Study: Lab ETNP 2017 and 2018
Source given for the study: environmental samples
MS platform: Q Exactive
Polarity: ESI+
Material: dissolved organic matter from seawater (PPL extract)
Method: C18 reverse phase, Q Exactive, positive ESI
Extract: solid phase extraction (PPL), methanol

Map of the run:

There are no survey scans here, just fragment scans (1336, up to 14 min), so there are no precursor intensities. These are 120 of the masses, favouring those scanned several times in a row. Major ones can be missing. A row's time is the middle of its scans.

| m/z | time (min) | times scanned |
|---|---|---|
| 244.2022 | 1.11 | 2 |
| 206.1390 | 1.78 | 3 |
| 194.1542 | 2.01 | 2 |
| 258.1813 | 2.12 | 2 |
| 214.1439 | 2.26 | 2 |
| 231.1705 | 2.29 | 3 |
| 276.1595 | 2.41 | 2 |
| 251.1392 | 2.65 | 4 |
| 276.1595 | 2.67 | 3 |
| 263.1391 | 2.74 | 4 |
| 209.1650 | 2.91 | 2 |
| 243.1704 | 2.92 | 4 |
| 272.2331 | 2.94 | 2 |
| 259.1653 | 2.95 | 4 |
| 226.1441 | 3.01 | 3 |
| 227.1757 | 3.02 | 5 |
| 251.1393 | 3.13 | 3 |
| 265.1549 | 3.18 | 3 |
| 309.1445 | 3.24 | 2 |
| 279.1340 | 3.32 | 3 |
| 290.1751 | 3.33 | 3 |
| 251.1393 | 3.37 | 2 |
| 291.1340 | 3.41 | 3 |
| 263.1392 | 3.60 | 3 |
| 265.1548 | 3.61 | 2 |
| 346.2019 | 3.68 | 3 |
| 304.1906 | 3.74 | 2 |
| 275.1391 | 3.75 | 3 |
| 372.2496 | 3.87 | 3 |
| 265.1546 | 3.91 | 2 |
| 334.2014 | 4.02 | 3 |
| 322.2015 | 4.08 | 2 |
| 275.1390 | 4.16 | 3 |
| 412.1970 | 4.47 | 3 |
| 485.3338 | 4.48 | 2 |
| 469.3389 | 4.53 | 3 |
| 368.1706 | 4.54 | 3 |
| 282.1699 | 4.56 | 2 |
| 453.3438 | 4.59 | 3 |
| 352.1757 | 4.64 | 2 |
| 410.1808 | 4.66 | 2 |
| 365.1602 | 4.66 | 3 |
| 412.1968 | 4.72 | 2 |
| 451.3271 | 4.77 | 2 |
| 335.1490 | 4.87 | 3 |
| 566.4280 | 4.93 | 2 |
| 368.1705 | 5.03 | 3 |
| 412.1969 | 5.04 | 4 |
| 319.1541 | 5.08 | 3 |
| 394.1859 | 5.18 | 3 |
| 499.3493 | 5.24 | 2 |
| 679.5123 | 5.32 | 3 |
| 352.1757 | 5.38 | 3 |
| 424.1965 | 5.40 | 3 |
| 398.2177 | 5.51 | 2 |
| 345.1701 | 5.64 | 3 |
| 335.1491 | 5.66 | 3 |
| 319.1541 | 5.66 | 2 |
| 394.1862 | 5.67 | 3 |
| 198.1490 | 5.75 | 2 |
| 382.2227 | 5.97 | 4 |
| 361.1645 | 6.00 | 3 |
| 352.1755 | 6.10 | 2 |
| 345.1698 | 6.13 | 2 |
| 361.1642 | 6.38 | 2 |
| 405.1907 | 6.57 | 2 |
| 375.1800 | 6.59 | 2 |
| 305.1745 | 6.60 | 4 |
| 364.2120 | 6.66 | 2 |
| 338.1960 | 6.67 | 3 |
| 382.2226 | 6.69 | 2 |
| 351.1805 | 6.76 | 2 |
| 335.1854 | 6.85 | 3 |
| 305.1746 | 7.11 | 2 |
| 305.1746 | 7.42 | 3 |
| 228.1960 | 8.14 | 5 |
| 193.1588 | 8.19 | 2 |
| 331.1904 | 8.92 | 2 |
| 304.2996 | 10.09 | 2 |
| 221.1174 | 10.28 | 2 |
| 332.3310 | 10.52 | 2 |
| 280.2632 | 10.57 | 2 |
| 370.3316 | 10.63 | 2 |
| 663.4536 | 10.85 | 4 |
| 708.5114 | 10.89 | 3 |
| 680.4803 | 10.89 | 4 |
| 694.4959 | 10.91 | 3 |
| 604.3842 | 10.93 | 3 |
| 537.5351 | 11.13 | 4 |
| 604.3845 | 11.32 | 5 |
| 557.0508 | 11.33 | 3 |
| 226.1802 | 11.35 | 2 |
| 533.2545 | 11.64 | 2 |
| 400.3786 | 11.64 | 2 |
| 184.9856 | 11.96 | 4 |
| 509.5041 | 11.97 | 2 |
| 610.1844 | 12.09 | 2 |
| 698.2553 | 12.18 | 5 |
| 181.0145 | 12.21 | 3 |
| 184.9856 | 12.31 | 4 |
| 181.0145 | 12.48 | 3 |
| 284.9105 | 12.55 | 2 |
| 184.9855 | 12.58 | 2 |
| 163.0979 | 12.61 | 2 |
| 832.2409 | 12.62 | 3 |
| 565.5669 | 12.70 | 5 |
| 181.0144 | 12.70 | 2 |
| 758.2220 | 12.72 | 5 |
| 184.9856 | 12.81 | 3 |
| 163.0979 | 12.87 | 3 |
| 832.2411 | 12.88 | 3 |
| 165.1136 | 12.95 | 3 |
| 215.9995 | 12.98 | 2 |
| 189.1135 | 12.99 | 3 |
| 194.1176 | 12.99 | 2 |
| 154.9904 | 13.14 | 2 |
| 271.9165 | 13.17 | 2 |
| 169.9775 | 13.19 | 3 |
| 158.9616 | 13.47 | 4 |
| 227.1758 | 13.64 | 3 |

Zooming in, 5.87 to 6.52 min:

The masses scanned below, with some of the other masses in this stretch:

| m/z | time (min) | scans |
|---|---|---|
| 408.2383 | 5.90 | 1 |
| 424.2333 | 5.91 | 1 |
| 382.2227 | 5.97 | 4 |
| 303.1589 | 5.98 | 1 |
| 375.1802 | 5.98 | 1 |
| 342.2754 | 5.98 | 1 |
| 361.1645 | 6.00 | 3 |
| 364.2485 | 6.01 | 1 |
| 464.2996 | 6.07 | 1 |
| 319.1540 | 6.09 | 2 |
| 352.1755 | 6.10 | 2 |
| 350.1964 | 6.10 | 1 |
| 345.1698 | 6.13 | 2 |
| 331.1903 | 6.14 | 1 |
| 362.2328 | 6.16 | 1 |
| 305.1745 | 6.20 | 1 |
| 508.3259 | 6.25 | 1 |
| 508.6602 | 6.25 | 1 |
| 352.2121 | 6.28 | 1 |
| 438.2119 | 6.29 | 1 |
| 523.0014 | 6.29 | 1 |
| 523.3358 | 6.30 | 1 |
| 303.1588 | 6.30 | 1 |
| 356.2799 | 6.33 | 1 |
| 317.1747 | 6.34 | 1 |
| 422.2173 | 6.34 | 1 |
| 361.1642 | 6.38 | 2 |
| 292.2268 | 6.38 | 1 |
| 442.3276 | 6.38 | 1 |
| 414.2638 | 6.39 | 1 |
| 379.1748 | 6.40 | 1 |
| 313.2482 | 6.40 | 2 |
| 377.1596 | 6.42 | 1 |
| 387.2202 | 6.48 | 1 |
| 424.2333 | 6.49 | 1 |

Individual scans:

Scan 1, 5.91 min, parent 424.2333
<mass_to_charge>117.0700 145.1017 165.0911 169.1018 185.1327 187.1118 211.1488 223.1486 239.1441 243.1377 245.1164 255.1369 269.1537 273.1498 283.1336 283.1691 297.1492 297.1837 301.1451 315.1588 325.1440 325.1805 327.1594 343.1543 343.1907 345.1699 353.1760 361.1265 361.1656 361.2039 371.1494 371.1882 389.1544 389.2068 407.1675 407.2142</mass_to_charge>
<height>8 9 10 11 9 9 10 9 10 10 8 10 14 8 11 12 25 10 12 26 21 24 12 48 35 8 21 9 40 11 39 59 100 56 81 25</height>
Likely formula C22H30O7 ([M+NH4]+, ion C22H34NO7+).

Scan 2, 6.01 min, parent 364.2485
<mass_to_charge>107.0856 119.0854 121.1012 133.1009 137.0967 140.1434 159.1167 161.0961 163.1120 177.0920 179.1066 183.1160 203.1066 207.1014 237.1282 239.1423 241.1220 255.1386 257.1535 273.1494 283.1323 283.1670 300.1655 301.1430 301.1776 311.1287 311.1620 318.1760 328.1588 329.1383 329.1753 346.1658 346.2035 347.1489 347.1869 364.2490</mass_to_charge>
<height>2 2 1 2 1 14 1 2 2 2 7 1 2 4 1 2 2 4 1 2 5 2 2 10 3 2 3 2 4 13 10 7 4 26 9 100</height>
The ion is C21H34NO4+. A better scan would help confirm this.

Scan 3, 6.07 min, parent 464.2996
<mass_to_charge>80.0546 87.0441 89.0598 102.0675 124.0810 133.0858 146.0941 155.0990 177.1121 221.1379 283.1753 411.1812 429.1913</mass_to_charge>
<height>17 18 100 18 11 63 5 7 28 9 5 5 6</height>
Small ions: 133.0858 C6H13O3+, 89.0598 C4H9O2+, 87.0441 C4H7O2+. Often a marker: 133.0858 (polyethylene glycol unit), 89.0598 (polyethylene glycol unit); isomers are possible. Ranked ion formulas (unconfirmed): C26H42NO6+ 0.11. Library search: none.

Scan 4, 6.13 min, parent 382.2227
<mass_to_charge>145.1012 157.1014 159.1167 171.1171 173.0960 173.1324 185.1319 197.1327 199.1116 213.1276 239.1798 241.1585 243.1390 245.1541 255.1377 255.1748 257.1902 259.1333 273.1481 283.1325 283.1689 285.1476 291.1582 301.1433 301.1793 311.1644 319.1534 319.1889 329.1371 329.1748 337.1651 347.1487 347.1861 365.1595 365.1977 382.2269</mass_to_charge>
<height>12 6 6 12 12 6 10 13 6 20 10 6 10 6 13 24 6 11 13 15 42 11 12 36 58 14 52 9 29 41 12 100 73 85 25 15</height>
Likely formula C20H28O6 ([M+NH4]+, ion C20H32NO6+). Estimated probability 0.88.
Assigned peaks: m/z 382.2269 C20H32NO6+ (precursor); m/z 347.1861 C20H27O5+; m/z 337.1651 C18H25O6+; m/z 329.1748 C20H25O4+; m/z 319.1534 C18H23O5+; m/z 311.1644 C20H23O3+; m/z 301.1793 C19H25O3+; m/z 301.1433 C18H21O4+; m/z 291.1582 C17H23O4+; m/z 285.1476 C18H21O3+; m/z 283.1689 C19H23O2+; m/z 283.1325 C18H19O3+; m/z 273.1481 C17H21O3+; m/z 257.1902 C18H25O+; m/z 255.1748 C18H23O+; m/z 255.1377 C17H19O2+; m/z 245.1541 C16H21O2+; m/z 241.1585 C17H21O+; m/z 239.1798 C18H23+; m/z 199.1116 C14H15O+; m/z 197.1327 C15H17+; m/z 185.1319 C14H17+; m/z 173.1324 C13H17+; m/z 173.0960 C12H13O+; m/z 171.1171 C13H15+; m/z 159.1167 C12H15+; m/z 157.1014 C12H13+; m/z 145.1012 C11H13+

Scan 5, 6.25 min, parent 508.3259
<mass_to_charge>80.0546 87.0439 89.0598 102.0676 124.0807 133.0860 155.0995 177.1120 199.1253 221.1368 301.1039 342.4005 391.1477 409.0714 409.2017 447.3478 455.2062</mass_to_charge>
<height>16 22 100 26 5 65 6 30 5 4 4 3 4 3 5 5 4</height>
Ion formula probably C28H46NO7+. A better scan would help confirm this. Estimated probability 0.84.
Assigned peaks: m/z 87.0439 C4H7O2+

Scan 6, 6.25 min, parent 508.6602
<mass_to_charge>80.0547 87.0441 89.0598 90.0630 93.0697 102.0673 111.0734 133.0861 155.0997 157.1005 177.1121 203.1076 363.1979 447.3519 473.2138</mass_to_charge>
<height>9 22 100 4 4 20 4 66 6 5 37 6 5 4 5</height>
Small ions: 157.1005 C12H13+, 133.0861 C6H13O3+, 89.0598 C4H9O2+, 87.0441 C4H7O2+. Often a marker: 133.0861 (polyethylene glycol unit), 89.0598 (polyethylene glycol unit); isomers are possible. No confident formula. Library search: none.

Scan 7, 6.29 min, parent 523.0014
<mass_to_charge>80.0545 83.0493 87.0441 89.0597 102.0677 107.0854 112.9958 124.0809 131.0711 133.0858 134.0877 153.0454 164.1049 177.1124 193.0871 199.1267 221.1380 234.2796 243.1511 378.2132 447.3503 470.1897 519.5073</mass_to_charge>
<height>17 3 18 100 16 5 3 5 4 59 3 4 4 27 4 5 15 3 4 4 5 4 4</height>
Small ions: 133.0858 C6H13O3+, 89.0597 C4H9O2+, 87.0441 C4H7O2+. Often a marker: 133.0858 (polyethylene glycol unit), 89.0597 (polyethylene glycol unit); isomers are possible. No confident formula. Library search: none.

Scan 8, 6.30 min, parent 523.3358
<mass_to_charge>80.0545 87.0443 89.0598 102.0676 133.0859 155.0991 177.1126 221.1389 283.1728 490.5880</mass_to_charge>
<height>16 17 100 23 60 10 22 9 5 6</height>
Small ions: 133.0859 C6H13O3+, 89.0598 C4H9O2+, 87.0443 C4H7O2+. Often a marker: 133.0859 (polyethylene glycol unit), 89.0598 (polyethylene glycol unit); isomers are possible. No confident formula. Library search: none.

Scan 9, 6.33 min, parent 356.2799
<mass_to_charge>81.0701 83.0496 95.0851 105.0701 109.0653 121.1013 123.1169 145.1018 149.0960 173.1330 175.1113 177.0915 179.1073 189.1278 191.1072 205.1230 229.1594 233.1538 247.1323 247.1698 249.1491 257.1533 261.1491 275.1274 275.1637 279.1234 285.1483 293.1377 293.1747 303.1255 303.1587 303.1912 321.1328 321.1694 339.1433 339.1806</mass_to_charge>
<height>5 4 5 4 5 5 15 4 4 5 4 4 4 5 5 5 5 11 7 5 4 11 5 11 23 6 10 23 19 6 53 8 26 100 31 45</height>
Small ions: 123.1169 C9H15+, 121.1013 C9H13+, 95.0851 C7H11+, 81.0701 C6H9+. No confident formula. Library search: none.

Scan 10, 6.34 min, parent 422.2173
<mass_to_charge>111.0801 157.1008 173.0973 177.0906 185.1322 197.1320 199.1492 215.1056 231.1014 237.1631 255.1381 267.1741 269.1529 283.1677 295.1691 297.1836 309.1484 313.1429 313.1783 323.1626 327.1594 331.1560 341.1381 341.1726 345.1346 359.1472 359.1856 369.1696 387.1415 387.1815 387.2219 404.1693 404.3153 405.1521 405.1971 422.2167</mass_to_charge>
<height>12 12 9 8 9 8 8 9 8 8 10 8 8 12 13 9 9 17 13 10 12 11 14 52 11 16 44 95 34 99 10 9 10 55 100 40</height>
Likely formula C22H28O7 ([M+NH4]+, ion C22H32NO7+). Estimated probability 0.92.
Assigned peaks: m/z 422.2167 C22H32NO7+ (precursor); m/z 387.1815 C22H27O6+; m/z 369.1696 C22H25O5+; m/z 359.1856 C21H27O5+; m/z 345.1346 C19H21O6+; m/z 341.1381 C20H21O5+; m/z 331.1560 C22H21NO2+•; m/z 327.1594 C20H23O4+; m/z 313.1429 C19H21O4+; m/z 309.1484 C20H21O3+; m/z 297.1836 C20H25O2+; m/z 295.1691 C20H23O2+; m/z 269.1529 C18H21O2+; m/z 267.1741 C19H23O+; m/z 255.1381 C17H19O2+; m/z 237.1631 C18H21+; m/z 231.1014 C14H15O3+; m/z 197.1320 C15H17+; m/z 185.1322 C14H17+; m/z 177.0906 C11H13O2+; m/z 157.1008 C12H13+; m/z 111.0801 C7H11O+

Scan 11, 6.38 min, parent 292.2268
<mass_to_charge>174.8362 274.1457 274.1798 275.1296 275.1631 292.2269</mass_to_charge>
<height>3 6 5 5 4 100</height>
Ion formula probably C18H30NO2+. A better scan would help confirm this.

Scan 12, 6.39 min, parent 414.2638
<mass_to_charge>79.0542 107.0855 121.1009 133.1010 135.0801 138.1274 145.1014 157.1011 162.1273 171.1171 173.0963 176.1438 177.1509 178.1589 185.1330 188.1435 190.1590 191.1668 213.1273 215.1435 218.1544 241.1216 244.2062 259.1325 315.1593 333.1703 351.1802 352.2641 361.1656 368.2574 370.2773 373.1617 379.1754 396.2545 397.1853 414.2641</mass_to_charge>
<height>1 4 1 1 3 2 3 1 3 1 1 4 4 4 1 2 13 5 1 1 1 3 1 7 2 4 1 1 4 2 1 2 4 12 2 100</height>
The ion is C25H36NO4+. Estimated probability 0.96.
Assigned peaks: m/z 414.2641 C25H36NO4+ (precursor); m/z 396.2545 C25H34NO3+; m/z 368.2574 C24H34NO2+; m/z 352.2641 C24H34NO+; m/z 315.1593 C19H23O4+; m/z 259.1325 C16H19O3+; m/z 244.2062 C17H26N+; m/z 241.1216 C16H17O2+; m/z 218.1544 C14H20NO+; m/z 215.1435 C15H19O+; m/z 213.1273 C15H17O+; m/z 191.1668 C13H21N+•; m/z 190.1590 C13H20N+; m/z 188.1435 C13H18N+; m/z 185.1330 C14H17+; m/z 178.1589 C12H20N+; m/z 177.1509 C12H19N+•; m/z 176.1438 C12H18N+; m/z 173.0963 C12H13O+; m/z 171.1171 C13H15+; m/z 162.1273 C11H16N+; m/z 157.1011 C12H13+; m/z 145.1014 C11H13+; m/z 138.1274 C9H16N+; m/z 135.0801 C9H11O+; m/z 133.1010 C10H13+; m/z 121.1009 C9H13+; m/z 107.0855 C8H11+; m/z 79.0542 C6H7+

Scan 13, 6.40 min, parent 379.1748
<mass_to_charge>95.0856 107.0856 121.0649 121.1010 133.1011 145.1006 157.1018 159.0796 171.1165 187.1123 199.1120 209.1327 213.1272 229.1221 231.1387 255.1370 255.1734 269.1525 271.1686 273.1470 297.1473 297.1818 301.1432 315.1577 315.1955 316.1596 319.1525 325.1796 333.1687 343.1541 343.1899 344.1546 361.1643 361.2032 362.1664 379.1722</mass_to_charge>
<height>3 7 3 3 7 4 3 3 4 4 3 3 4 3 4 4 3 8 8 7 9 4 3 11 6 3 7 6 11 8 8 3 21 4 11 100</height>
Neutral losses: H2O to 361.1643, 2 H2O to 343.1541, CH2O2 to 333.1687, CH2O2 + H2O to 315.1577. Small ions: 171.1165 C13H15+, 157.1018 C12H13+, 145.1006 C11H13+, 133.1011 C10H13+, 121.1010 C9H13+, 121.0649 C8H9O+, 107.0856 C8H11+, 95.0856 C7H11+. No confident formula. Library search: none.

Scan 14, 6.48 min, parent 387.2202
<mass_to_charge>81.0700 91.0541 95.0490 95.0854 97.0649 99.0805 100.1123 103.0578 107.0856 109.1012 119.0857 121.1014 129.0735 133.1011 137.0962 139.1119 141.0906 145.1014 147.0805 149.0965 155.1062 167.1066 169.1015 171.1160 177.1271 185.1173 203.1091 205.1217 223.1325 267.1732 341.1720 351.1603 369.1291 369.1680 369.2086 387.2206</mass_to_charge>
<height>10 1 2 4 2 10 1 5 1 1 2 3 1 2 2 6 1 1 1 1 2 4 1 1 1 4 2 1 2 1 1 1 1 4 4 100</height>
Neutral losses: H2O to 369.2086. Small ions: 169.1015 C13H13+, 149.0965 C10H13O+, 145.1014 C11H13+, 139.1119 C9H15O+, 137.0962 C9H13O+, 133.1011 C10H13+, 121.1014 C9H13+, 119.0857 C9H11+, 109.1012 C8H13+, 107.0856 C8H11+, 100.1123 C6H14N+, 99.0805 C6H11O+, 97.0649 C6H9O+, 95.0854 C7H11+, 95.0490 C6H7O+, 91.0541 C7H7+, 81.0700 C6H9+. No confident formula. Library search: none.

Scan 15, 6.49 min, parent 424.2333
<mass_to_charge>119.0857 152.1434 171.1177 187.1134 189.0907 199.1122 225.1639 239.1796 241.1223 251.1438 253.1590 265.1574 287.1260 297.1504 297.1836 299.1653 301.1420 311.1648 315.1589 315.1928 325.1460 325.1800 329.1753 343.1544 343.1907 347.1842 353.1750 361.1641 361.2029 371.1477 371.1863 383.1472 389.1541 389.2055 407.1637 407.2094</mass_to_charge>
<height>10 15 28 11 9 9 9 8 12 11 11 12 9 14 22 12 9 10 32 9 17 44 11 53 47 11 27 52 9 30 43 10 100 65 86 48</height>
The ion is C22H34NO7+. A better scan would help confirm this.

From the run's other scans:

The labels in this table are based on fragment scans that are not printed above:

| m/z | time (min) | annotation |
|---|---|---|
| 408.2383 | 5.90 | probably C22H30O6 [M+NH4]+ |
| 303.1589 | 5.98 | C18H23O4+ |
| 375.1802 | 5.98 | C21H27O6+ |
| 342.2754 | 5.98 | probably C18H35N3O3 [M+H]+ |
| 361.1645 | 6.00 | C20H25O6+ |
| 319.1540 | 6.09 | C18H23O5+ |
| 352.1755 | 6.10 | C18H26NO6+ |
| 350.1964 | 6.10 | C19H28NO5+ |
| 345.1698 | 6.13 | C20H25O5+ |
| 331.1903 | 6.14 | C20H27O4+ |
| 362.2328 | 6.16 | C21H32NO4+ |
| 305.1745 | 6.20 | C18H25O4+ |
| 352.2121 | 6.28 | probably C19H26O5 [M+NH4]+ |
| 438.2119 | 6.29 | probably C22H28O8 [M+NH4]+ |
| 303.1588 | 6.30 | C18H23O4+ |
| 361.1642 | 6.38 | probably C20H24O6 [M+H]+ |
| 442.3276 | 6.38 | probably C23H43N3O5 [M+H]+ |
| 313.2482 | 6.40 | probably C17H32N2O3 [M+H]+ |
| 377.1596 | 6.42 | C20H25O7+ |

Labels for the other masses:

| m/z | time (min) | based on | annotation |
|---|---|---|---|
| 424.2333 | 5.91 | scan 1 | probably C22H30O7 [M+NH4]+ |
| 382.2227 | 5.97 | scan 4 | probably C20H28O6 [M+NH4]+ |
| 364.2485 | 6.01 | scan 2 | probably C21H34NO4+ |
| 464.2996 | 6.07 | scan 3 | unknown |
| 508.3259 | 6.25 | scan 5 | tentatively C28H46NO7+ |
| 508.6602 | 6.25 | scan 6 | unknown |
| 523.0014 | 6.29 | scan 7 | unknown |
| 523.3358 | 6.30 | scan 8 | unknown |
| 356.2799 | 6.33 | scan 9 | unknown |
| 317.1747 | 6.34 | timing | probably [M+H-H2O]+ of the molecule that gives 352.2121 (C19H26O5) |
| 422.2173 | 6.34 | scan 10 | probably C22H28O7 [M+NH4]+ |
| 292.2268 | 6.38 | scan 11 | tentatively C18H30NO2+ |
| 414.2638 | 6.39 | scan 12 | C25H36NO4+ |
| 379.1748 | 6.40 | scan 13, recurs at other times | unknown (perhaps background, or a peak's tail) |
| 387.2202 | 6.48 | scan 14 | unknown |
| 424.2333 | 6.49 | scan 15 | probably C22H34NO7+ |

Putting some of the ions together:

- At 6.28 min, 2 masses probably come from one molecule, C19H26O5: 352.2121 [M+NH4]+ and 317.1747 [M+H-H2O]+.